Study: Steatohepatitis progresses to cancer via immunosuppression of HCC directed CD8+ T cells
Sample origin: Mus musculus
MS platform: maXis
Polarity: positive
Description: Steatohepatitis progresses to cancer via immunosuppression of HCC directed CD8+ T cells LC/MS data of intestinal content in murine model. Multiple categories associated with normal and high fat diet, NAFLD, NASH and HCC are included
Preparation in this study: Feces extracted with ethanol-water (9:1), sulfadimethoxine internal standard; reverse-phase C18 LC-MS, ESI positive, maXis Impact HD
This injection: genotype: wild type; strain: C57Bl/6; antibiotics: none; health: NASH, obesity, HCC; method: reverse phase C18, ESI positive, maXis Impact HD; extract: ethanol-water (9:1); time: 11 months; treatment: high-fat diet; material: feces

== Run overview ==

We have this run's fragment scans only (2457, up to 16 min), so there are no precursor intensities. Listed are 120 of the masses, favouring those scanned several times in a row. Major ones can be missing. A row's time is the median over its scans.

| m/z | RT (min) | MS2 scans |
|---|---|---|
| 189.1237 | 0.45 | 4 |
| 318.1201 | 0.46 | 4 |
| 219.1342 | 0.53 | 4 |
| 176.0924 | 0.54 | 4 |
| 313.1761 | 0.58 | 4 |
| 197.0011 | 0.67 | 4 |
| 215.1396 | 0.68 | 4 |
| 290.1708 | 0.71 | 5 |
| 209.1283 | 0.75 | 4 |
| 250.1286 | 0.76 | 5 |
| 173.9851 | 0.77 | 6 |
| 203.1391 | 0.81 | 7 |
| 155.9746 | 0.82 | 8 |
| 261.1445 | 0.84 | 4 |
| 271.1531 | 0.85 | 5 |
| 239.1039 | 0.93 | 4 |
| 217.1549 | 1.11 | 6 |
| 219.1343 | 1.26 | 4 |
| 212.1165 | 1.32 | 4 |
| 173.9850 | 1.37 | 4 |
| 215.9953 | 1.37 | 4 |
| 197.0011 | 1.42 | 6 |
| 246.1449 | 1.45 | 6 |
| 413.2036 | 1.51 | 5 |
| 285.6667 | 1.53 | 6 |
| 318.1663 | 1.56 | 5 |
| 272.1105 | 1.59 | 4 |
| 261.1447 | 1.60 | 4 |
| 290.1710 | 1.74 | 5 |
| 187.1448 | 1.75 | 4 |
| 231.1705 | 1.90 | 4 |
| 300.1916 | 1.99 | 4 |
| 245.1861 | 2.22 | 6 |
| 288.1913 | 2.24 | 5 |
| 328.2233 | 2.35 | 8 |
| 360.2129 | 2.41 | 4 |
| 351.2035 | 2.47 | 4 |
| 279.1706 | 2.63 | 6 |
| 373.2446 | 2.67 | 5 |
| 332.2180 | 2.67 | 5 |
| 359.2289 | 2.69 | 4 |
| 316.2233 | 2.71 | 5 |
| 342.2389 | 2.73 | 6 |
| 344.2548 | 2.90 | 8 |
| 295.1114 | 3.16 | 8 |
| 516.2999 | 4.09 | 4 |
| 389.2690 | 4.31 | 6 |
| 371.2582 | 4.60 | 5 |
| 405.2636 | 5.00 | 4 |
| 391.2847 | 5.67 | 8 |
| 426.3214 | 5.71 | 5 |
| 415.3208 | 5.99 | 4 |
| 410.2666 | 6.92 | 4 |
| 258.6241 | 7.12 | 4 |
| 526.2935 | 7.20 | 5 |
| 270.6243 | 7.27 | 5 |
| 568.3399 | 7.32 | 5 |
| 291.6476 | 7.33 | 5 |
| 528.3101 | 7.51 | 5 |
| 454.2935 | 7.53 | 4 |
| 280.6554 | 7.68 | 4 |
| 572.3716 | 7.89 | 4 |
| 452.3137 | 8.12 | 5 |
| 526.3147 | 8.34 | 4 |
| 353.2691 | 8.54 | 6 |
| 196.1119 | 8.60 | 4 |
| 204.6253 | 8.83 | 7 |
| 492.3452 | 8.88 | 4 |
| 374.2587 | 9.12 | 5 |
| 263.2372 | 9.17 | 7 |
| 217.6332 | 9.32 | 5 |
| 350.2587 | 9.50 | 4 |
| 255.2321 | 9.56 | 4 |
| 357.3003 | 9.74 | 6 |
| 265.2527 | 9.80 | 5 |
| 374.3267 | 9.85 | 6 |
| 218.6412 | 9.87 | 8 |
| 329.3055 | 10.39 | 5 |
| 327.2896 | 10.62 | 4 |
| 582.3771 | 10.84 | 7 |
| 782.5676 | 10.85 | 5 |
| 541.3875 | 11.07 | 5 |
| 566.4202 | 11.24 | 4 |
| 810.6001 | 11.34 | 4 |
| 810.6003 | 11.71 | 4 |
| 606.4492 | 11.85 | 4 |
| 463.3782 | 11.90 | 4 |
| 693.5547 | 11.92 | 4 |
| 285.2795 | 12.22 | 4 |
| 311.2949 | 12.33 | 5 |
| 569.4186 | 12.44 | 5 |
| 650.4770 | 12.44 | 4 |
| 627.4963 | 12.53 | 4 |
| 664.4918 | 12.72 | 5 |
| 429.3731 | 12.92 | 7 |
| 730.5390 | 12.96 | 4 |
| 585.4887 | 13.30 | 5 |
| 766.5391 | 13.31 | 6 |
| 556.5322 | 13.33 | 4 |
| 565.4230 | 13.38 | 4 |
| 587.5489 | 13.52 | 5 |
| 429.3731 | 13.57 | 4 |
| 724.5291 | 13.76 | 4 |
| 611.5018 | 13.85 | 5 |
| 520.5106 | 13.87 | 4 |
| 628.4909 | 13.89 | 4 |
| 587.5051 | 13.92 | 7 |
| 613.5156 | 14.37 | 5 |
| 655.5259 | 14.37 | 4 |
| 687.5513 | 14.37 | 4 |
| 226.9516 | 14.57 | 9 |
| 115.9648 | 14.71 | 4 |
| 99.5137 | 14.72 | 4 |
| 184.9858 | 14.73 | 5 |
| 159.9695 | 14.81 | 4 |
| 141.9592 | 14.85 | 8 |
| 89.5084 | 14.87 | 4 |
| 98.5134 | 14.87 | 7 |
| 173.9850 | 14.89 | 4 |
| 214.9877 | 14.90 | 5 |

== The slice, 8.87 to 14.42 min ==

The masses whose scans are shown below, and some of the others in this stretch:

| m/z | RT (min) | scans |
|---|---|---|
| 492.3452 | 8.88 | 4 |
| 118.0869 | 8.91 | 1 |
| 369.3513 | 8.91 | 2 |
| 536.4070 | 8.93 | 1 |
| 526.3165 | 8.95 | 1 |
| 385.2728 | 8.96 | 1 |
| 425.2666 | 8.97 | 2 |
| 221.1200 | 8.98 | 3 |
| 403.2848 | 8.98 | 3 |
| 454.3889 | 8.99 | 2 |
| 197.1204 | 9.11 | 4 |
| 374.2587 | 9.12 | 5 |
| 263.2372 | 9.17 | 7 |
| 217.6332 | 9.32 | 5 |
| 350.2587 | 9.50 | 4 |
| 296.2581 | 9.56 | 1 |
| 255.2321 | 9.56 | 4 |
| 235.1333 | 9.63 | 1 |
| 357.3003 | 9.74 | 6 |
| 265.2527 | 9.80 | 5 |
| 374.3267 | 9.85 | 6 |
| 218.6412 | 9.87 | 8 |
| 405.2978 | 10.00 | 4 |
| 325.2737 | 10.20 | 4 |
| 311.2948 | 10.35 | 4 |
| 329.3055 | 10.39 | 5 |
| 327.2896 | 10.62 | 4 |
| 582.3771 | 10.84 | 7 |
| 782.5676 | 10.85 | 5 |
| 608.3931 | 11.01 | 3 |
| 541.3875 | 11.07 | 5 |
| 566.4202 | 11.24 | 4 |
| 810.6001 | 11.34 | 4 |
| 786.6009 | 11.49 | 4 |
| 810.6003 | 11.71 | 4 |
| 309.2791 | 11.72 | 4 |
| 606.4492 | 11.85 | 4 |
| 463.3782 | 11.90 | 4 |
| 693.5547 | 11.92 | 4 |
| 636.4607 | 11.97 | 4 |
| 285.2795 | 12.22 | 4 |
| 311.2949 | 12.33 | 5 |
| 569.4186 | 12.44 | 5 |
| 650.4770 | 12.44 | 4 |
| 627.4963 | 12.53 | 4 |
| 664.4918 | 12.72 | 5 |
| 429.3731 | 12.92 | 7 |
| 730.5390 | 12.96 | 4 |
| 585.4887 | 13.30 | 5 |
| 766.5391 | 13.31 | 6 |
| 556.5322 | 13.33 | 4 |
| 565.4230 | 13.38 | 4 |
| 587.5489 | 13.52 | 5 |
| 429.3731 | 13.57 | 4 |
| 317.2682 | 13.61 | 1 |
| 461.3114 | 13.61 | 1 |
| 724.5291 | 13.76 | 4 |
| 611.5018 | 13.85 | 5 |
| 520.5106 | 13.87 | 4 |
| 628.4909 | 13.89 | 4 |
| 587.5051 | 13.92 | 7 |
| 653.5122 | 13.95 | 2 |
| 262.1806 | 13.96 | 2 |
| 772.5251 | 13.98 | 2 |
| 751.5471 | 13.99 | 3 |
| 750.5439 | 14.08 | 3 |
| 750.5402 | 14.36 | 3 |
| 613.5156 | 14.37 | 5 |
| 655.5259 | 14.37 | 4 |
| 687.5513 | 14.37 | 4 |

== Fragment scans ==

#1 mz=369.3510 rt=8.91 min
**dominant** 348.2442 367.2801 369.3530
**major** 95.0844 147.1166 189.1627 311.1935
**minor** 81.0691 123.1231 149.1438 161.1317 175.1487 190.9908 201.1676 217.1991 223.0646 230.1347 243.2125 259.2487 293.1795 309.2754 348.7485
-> Best ion formula, uncertain: C27H45+. This scan alone may not settle the call. Much of the strong signal is not assigned to this ion.

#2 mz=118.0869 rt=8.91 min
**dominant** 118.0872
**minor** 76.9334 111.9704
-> Composition C5H12NO2+; not identified further. This scan alone may not settle the call.

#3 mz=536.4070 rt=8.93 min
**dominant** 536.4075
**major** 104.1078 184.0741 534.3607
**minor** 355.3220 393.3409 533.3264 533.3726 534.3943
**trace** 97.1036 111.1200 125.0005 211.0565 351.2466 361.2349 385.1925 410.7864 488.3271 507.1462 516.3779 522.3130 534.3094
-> Tentatively the lipid LPC O-20:1 (C28H58NO6P, [M+H]+).
Annotated peaks:
536.4075 precursor
355.3220 C22H43O3+ loss of C6H16NO3P
184.0741 C5H15NO4P+
125.0005 C2H6O4P+
104.1078 C5H14NO+

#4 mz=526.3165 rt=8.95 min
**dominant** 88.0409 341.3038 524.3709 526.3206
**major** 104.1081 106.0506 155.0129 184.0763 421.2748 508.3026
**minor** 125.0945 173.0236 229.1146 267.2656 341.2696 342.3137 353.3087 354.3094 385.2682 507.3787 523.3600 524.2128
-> Fragments with one fitting formula: 106.0506 C3H8NO3+.

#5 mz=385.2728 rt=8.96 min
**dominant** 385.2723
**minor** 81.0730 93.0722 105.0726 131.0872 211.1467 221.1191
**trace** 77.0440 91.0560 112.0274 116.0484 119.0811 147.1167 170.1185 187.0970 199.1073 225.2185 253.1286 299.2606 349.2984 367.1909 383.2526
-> Fragments with one fitting formula: 170.1185 C9H16NO2+, 147.1167 C11H15+.

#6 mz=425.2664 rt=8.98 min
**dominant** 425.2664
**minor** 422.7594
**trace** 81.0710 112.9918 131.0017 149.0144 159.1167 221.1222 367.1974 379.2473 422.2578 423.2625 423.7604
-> Best ion formula, uncertain: C20H42O7P+. This scan alone may not settle the call.

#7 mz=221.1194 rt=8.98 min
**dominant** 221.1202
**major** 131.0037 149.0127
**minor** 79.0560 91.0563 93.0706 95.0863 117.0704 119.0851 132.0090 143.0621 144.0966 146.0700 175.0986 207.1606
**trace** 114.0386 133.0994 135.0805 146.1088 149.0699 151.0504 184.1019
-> Fragments with one fitting formula: 117.0704 C9H9+, 95.0863 C7H11+, 93.0706 C7H9+.

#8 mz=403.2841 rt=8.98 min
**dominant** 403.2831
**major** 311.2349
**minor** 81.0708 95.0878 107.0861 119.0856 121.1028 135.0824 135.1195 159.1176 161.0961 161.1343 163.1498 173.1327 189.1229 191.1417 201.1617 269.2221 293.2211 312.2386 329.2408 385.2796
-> Fragments with one fitting formula: 173.1327 C13H17+, 159.1176 C12H15+, 119.0856 C9H11+, 107.0861 C8H11+.

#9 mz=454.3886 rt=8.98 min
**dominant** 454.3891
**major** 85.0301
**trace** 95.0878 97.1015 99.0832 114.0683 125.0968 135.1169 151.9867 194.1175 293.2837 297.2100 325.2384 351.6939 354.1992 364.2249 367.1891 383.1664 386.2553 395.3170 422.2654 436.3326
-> Best ion formula, uncertain: C27H52NO4+.

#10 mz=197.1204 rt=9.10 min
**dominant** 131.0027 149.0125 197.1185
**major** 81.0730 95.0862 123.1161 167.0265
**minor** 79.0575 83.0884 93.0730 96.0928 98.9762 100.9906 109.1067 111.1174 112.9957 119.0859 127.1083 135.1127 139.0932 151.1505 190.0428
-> Fragments with one fitting formula: 135.1127 C5H15N2O2+.

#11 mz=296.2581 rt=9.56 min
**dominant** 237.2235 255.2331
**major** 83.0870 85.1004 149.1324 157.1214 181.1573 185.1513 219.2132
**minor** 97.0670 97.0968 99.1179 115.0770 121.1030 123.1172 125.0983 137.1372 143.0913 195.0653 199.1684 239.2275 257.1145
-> Best ion formula, uncertain: C18H34NO2+.

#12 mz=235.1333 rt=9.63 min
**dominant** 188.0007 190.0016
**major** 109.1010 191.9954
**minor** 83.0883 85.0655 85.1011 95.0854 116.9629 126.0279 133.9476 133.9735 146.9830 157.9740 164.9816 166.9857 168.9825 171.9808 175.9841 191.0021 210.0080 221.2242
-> Fragments with one fitting formula: 109.1010 C8H13+, 95.0854 C7H11+, 85.1011 C6H13+, 85.0655 C5H9O+.

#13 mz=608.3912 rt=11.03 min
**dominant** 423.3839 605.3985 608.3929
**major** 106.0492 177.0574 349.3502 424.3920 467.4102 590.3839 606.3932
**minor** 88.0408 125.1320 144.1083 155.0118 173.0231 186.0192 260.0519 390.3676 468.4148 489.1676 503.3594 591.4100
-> Likely the lipid LPS 24:1 (C30H58NO9P, [M+H]+).

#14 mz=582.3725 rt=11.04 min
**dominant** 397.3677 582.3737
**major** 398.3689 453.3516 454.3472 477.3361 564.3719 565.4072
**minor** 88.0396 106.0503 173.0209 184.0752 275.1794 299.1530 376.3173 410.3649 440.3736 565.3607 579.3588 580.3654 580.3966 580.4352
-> Fragments with one fitting formula: 106.0503 C3H8NO3+, 88.0396 C3H6NO2+.

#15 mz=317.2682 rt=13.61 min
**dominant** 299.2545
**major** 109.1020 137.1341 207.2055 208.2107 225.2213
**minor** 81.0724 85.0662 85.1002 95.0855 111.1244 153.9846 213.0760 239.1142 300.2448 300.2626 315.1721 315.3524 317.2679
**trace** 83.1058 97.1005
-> Ion C18H37O4+, likely [M+H]+ of C18H36O4; structure open.

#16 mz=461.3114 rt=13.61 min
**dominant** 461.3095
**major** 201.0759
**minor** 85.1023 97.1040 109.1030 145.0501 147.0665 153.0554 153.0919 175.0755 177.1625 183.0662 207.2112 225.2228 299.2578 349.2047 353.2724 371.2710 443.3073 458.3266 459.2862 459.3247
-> Fragments with one fitting formula: 153.0919 C9H13O2+, 153.0554 C8H9O3+, 145.0501 C6H9O4+.

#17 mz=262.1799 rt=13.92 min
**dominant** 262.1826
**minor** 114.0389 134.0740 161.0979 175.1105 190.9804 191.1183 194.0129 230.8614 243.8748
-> Best ion formula, uncertain: C16H24NO2+. This scan alone may not settle the call.

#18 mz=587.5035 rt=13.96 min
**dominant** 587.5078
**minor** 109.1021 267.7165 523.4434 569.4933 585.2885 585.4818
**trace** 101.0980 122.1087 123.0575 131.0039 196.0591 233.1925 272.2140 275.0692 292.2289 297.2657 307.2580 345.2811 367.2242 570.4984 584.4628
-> Best ion formula, uncertain: C38H67O4+.

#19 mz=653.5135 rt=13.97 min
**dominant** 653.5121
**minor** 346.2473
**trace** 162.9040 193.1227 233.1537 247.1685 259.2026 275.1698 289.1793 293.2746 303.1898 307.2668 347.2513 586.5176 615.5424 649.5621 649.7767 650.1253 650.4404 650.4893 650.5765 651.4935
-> Best ion formula, uncertain: C40H70NaO5+. Another ion of the same compound would help confirm this.

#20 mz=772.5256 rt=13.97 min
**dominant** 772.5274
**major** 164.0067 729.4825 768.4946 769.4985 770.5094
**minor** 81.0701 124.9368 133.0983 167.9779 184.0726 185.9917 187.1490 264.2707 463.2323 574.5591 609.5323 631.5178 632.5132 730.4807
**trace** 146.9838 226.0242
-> Best ion formula, uncertain: C43H76NNaO7P+.

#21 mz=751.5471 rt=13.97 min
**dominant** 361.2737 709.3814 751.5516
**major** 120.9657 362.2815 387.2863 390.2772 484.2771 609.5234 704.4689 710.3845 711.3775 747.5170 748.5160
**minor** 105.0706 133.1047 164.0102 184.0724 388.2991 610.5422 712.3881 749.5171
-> Best ion formula, uncertain: C43H77NO7P+. The selected precursor is its M+1 isotope peak.

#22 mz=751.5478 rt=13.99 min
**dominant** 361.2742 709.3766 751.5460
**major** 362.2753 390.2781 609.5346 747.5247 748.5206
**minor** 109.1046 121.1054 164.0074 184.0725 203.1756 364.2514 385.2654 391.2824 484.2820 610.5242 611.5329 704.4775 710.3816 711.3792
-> Best ion formula, uncertain: C43H77NO7P+. The selected precursor is its M+1 isotope peak.

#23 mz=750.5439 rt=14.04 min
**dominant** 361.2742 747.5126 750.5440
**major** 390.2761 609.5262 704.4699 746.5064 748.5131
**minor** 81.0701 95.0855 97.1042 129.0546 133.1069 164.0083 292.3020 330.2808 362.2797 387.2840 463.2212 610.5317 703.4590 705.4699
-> Composition C43H77NO7P+; not identified further. This scan alone may not settle the call.

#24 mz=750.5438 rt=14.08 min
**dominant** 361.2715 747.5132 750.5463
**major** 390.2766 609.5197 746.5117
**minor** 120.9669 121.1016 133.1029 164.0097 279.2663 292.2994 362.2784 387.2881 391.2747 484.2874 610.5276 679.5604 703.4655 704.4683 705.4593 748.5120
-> Best ion formula, uncertain: C43H77NO7P+. This scan alone may not settle the call.

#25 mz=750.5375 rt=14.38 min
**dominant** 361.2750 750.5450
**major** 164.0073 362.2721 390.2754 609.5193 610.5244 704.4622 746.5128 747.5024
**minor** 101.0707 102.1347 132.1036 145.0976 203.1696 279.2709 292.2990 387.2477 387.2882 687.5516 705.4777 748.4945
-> Losses from the precursor: C2H8NO4P to 609.5193. Fragments with one fitting formula: 145.0976 C6H13N2O2+, 101.0707 C4H9N2O+.

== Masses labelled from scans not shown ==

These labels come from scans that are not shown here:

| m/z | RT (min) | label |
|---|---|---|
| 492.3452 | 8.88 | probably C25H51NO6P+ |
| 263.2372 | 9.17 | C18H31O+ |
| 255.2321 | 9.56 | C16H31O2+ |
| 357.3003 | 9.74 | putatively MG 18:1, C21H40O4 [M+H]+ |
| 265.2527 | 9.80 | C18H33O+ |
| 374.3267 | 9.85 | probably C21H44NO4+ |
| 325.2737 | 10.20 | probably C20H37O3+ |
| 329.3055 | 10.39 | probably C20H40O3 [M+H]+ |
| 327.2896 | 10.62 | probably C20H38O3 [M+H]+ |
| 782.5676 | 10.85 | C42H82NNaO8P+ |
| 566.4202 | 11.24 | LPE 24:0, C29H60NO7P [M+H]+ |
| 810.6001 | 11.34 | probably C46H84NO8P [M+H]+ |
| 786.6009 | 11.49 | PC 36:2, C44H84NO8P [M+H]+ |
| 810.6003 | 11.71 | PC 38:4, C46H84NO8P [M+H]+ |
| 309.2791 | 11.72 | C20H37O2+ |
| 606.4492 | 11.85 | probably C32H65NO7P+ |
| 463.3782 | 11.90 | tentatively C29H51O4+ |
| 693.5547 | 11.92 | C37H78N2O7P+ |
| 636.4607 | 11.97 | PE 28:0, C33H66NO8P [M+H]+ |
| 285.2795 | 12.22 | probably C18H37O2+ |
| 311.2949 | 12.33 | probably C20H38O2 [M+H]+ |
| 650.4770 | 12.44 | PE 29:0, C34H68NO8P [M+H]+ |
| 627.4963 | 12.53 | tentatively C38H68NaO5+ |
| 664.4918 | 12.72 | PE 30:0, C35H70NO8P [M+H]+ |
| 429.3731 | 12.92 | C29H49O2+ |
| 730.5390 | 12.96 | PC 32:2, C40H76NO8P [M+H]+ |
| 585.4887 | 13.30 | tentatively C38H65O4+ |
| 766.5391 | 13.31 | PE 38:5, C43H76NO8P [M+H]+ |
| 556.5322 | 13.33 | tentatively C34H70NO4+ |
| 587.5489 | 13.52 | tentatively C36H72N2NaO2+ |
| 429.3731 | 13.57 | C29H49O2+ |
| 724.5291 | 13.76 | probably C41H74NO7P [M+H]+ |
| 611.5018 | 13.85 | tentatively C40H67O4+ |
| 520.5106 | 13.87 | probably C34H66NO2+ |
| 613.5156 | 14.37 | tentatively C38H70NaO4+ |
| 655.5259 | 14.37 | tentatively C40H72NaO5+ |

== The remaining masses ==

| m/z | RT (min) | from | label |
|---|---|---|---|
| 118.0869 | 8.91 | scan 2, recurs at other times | probably C5H12NO2+ (perhaps background, or a peak's tail) |
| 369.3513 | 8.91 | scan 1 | tentatively C27H45+ (the spectrum may be mixed) |
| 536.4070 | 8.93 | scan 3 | tentatively LPC O-20:1, C28H58NO6P [M+H]+ |
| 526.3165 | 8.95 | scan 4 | not assigned |
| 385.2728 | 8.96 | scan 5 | not assigned |
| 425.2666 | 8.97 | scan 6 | tentatively C20H42O7P+ |
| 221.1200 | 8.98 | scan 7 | not assigned |
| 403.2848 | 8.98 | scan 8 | not assigned |
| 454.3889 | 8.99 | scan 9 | tentatively C27H52NO4+ |
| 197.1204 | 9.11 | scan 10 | not assigned |
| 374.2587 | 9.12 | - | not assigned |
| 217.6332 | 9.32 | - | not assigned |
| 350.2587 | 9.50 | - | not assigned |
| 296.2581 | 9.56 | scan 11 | tentatively C18H34NO2+ |
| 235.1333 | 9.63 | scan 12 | not assigned |
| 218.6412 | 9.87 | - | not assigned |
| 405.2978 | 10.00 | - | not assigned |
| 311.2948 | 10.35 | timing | probably [M+H-H2O]+ of the molecule that gives 329.3055 (C20H40O3) |
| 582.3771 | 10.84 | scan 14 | not assigned |
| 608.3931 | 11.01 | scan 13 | likely LPS 24:1, C30H58NO9P [M+H]+ |
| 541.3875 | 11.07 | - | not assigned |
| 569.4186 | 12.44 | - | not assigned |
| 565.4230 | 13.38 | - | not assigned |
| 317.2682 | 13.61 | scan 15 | probably C18H36O4 [M+H]+ |
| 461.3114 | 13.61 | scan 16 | not assigned |
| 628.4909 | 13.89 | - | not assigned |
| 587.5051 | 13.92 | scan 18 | tentatively C38H67O4+ |
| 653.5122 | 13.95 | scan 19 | tentatively C40H70NaO5+ |
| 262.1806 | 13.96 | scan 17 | tentatively C16H24NO2+ |
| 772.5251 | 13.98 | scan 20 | tentatively C43H76NNaO7P+ |
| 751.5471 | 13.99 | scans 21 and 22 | perhaps an isotope peak of C43H77NO7P+ |
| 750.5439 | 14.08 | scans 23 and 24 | probably C43H77NO7P+ |
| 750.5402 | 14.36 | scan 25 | not assigned |
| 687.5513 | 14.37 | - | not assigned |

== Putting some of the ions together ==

- At 10.39 min, 2 masses probably come from one molecule, C20H40O3: 329.3055 [M+H]+ and 311.2948 [M+H-H2O]+.